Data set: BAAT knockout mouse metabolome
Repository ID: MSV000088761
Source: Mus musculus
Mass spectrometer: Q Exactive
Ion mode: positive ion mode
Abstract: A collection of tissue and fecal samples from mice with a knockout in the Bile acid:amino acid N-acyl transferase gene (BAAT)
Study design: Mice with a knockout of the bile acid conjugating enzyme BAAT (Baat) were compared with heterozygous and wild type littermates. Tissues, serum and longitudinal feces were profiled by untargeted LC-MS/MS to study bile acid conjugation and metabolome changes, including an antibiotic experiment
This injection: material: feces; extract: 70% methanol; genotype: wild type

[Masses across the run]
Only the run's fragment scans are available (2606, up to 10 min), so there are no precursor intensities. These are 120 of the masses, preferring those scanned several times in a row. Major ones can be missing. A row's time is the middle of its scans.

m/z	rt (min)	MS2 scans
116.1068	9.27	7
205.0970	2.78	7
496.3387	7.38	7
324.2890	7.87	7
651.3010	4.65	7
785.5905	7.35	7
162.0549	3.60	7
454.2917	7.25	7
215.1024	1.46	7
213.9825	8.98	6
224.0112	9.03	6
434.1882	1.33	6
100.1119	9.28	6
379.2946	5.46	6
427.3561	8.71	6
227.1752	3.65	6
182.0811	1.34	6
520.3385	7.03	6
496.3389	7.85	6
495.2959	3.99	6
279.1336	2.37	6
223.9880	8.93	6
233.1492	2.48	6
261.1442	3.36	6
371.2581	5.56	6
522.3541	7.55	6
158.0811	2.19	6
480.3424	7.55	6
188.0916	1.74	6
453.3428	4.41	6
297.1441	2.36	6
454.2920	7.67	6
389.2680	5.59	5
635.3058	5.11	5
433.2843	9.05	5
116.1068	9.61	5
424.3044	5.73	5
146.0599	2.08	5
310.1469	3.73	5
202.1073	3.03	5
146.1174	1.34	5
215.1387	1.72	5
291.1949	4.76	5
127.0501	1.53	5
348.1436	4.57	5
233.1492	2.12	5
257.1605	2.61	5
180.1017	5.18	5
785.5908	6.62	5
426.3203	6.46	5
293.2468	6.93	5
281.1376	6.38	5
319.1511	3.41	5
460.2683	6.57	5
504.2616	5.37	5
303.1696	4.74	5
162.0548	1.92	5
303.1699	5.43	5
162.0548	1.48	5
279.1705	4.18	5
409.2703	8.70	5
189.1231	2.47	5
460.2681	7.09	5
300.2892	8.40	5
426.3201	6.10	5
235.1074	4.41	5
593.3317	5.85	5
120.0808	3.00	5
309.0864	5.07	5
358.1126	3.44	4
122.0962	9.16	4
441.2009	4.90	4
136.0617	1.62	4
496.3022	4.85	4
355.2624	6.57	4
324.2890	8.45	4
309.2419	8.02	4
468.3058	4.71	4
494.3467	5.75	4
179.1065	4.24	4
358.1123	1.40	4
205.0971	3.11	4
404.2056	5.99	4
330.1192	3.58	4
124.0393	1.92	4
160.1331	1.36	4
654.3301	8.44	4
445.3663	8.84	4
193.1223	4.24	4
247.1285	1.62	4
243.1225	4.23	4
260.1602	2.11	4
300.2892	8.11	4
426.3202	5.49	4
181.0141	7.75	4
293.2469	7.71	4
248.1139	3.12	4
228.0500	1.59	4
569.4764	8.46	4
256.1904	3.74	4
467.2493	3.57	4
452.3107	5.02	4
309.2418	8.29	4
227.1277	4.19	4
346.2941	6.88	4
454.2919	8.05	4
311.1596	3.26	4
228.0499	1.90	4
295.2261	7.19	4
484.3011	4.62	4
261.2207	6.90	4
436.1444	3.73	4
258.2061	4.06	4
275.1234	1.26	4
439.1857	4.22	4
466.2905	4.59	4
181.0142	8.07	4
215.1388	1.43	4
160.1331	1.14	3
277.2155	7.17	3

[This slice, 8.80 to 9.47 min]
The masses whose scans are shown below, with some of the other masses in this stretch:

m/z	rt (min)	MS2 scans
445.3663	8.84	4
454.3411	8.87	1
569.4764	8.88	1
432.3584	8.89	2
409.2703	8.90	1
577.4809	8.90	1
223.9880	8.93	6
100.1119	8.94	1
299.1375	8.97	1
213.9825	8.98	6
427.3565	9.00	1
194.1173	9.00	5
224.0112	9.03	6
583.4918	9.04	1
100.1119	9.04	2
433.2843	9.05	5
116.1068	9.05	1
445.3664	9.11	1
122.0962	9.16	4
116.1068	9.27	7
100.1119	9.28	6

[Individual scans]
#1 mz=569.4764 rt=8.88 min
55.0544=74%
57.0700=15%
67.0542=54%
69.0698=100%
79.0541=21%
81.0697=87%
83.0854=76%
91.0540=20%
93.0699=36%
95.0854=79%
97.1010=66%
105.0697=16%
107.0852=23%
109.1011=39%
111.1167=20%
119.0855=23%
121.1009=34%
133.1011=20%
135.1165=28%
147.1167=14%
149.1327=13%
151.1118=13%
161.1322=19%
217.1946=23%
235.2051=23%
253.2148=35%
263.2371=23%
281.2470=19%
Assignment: Likely formula C34H64O6 ([M+H]+, ion C34H65O6+). (p = 0.84).
Peak formulas, by exact mass:
- 55.0544 = C4H7+
- 57.0700 = C4H9+
- 67.0542 = C5H7+
- 69.0698 = C5H9+
- 79.0541 = C6H7+
- 81.0697 = C6H9+
- 83.0854 = C6H11+
- 91.0540 = C7H7+
- 93.0699 = C7H9+
- 95.0854 = C7H11+
- 97.1010 = C7H13+
- 105.0697 = C8H9+
- 107.0852 = C8H11+
- 109.1011 = C8H13+
- 111.1167 = C8H15+
- 119.0855 = C9H11+
- 121.1009 = C9H13+
- 133.1011 = C10H13+
- 135.1165 = C10H15+
- 147.1167 = C11H15+
- 149.1327 = C11H17+
- 151.1118 = C10H15O+
- 161.1322 = C12H17+
- 217.1946 = C16H25+
- 235.2051 = C16H27O+
- 253.2148 = C16H29O2+
- 263.2371 = C18H31O+
- 281.2470 = C18H33O2+

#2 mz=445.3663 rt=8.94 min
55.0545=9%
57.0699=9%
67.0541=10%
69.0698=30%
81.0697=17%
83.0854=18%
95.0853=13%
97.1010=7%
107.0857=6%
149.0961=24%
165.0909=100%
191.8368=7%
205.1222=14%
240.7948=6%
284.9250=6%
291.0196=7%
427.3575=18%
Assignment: Composition C29H49O3+; not identified further. (p = 1.00).
Peak formulas, by exact mass:
- 55.0545 = C4H7+
- 57.0699 = C4H9+
- 67.0541 = C5H7+
- 69.0698 = C5H9+
- 81.0697 = C6H9+
- 83.0854 = C6H11+
- 95.0853 = C7H11+
- 97.1010 = C7H13+
- 107.0857 = C8H11+
- 149.0961 = C10H13O+
- 165.0909 = C10H13O2+
- 205.1222 = C13H17O2+
- 427.3575 = C29H47O2+

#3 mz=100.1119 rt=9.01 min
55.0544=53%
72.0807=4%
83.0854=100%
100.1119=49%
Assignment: Composition C6H14N+; not identified further. (p = 1.00).
Peak formulas, by exact mass:
- 55.0544 = C4H7+
- 72.0807 = C4H10N+
- 83.0854 = C6H11+
- 100.1119 = precursor

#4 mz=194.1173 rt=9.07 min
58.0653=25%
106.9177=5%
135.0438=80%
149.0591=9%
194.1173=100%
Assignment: Likely formula C11H15NO2 ([M+H]+, ion C11H16NO2+). (p = 0.91).
Peak formulas, by exact mass:
- 58.0653 = C3H8N+
- 135.0438 = C8H7O2+
- 149.0591 = C9H9O2+
- 194.1173 = precursor
Possible structures for C11H15NO2 [M+H]+ (probability):
- 1,3-Benzodioxolylbutanamine, CCC(N)Cc1ccc2c(c1)OCO2, p=0.10
- CNC(C)Cc1cccc(C(=O)O)c1 (in silico), p=0.06
- 3-[[ethyl(methyl)amino]methyl]benzoic acid, CCN(C)Cc1cccc(C(=O)O)c1, p=0.05
- something else, p=0.79

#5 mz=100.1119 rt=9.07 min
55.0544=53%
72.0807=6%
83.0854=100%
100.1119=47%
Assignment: Composition C6H14N+; not identified further. (p = 1.00).
Peak formulas, by exact mass:
- 55.0544 = C4H7+
- 72.0807 = C4H10N+
- 83.0854 = C6H11+
- 100.1119 = precursor

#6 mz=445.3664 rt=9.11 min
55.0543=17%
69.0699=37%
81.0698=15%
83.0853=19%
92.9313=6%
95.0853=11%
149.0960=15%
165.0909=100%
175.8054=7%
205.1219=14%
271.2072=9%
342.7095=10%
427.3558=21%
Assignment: Composition C29H49O3+; not identified further. (p = 1.00).
Peak formulas, by exact mass:
- 55.0543 = C4H7+
- 69.0699 = C5H9+
- 81.0698 = C6H9+
- 83.0853 = C6H11+
- 95.0853 = C7H11+
- 149.0960 = C10H13O+
- 165.0909 = C10H13O2+
- 205.1219 = C13H17O2+
- 427.3558 = C29H47O2+

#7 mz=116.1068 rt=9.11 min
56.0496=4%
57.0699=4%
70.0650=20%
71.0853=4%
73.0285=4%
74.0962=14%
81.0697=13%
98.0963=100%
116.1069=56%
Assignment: Composition C6H14NO+; not identified further. (p = 1.00).
Peak formulas, by exact mass:
- 56.0496 = C3H6N+
- 57.0699 = C4H9+
- 70.0650 = C4H8N+
- 71.0853 = C5H11+
- 74.0962 = C4H12N+
- 81.0697 = C6H9+
- 98.0963 = C6H12N+
- 116.1069 = precursor

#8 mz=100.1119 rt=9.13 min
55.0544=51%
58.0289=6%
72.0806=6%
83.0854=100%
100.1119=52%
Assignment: Composition C6H14N+; not identified further. (p = 1.00). Likely class: Organonitrogen compounds.
Peak formulas, by exact mass:
- 55.0544 = C4H7+
- 72.0806 = C4H10N+
- 83.0854 = C6H11+
- 100.1119 = precursor

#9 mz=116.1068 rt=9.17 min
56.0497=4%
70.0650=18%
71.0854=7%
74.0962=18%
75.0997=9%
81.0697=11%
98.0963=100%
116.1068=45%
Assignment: Composition C6H14NO+; not identified further. (p = 1.00).
Peak formulas, by exact mass:
- 56.0497 = C3H6N+
- 70.0650 = C4H8N+
- 71.0854 = C5H11+
- 74.0962 = C4H12N+
- 81.0697 = C6H9+
- 98.0963 = C6H12N+
- 116.1068 = precursor

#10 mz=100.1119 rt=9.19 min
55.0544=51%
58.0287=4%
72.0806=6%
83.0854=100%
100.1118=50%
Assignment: Composition C6H14N+; not identified further. (p = 1.00).
Peak formulas, by exact mass:
- 55.0544 = C4H7+
- 72.0806 = C4H10N+
- 83.0854 = C6H11+
- 100.1118 = precursor

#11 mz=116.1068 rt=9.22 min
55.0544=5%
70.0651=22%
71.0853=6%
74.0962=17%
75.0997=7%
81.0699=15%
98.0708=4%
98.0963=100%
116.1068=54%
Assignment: Composition C6H14NO+; not identified further. (p = 1.00).
Peak formulas, by exact mass:
- 55.0544 = C4H7+
- 70.0651 = C4H8N+
- 71.0853 = C5H11+
- 74.0962 = C4H12N+
- 81.0699 = C6H9+
- 98.0963 = C6H12N+
- 116.1068 = precursor

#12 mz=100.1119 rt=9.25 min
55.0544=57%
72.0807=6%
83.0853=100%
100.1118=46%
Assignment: Composition C6H14N+; not identified further. (p = 1.00). Likely class: Organonitrogen compounds.
Peak formulas, by exact mass:
- 55.0544 = C4H7+
- 72.0807 = C4H10N+
- 83.0853 = C6H11+
- 100.1118 = precursor

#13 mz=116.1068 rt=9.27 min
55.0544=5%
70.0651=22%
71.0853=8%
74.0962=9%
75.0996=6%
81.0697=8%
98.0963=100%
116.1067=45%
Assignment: Composition C6H14NO+; not identified further. (p = 1.00). Likely class: Organooxygen compounds.
Peak formulas, by exact mass:
- 55.0544 = C4H7+
- 70.0651 = C4H8N+
- 71.0853 = C5H11+
- 74.0962 = C4H12N+
- 81.0697 = C6H9+
- 98.0963 = C6H12N+
- 116.1067 = precursor

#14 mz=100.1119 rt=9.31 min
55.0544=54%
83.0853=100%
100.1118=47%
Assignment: Composition C6H14N+; not identified further. (p = 1.00). Likely class: Organonitrogen compounds.
Peak formulas, by exact mass:
- 55.0544 = C4H7+
- 83.0853 = C6H11+
- 100.1118 = precursor

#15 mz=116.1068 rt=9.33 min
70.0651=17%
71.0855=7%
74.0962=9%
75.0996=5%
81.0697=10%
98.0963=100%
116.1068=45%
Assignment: Composition C6H14NO+; not identified further. (p = 1.00).
Peak formulas, by exact mass:
- 70.0651 = C4H8N+
- 71.0855 = C5H11+
- 74.0962 = C4H12N+
- 81.0697 = C6H9+
- 98.0963 = C6H12N+
- 116.1068 = precursor

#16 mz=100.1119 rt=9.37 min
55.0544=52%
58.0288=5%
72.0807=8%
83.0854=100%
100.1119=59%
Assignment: Composition C6H14N+; not identified further. (p = 1.00).
Peak formulas, by exact mass:
- 55.0544 = C4H7+
- 72.0807 = C4H10N+
- 83.0854 = C6H11+
- 100.1119 = precursor

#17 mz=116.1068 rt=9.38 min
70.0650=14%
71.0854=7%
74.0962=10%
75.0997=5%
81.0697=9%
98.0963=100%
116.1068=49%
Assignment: Composition C6H14NO+; not identified further. (p = 1.00).
Peak formulas, by exact mass:
- 70.0650 = C4H8N+
- 71.0854 = C5H11+
- 74.0962 = C4H12N+
- 81.0697 = C6H9+
- 98.0963 = C6H12N+
- 116.1068 = precursor

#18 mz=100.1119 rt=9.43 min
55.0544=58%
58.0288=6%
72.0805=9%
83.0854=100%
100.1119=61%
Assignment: Composition C6H14N+; not identified further. (p = 1.00).
Peak formulas, by exact mass:
- 55.0544 = C4H7+
- 72.0805 = C4H10N+
- 83.0854 = C6H11+
- 100.1119 = precursor

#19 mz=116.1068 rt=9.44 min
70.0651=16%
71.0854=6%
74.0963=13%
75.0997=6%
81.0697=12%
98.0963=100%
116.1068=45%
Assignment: Composition C6H14NO+; not identified further. (p = 1.00).
Peak formulas, by exact mass:
- 70.0651 = C4H8N+
- 71.0854 = C5H11+
- 74.0963 = C4H12N+
- 81.0697 = C6H9+
- 98.0963 = C6H12N+
- 116.1068 = precursor

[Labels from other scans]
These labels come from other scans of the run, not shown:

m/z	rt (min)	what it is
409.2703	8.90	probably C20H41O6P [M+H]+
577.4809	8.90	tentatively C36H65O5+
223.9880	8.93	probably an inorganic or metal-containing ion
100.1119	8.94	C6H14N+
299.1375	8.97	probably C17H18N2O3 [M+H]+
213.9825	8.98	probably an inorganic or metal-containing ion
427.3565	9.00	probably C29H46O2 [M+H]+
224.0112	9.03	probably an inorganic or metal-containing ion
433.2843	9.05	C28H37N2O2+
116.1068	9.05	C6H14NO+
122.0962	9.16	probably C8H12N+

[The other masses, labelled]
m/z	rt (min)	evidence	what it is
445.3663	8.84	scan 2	C29H49O3+
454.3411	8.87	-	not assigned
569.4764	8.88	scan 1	probably C34H64O6 [M+H]+
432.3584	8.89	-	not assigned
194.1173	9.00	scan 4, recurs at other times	probably C11H15NO2 [M+H]+ (perhaps background, or a peak's tail)
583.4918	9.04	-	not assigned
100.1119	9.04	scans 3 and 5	C6H14N+
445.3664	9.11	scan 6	C29H49O3+
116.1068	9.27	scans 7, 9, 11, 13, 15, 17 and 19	C6H14NO+
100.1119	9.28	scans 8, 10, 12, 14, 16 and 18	C6H14N+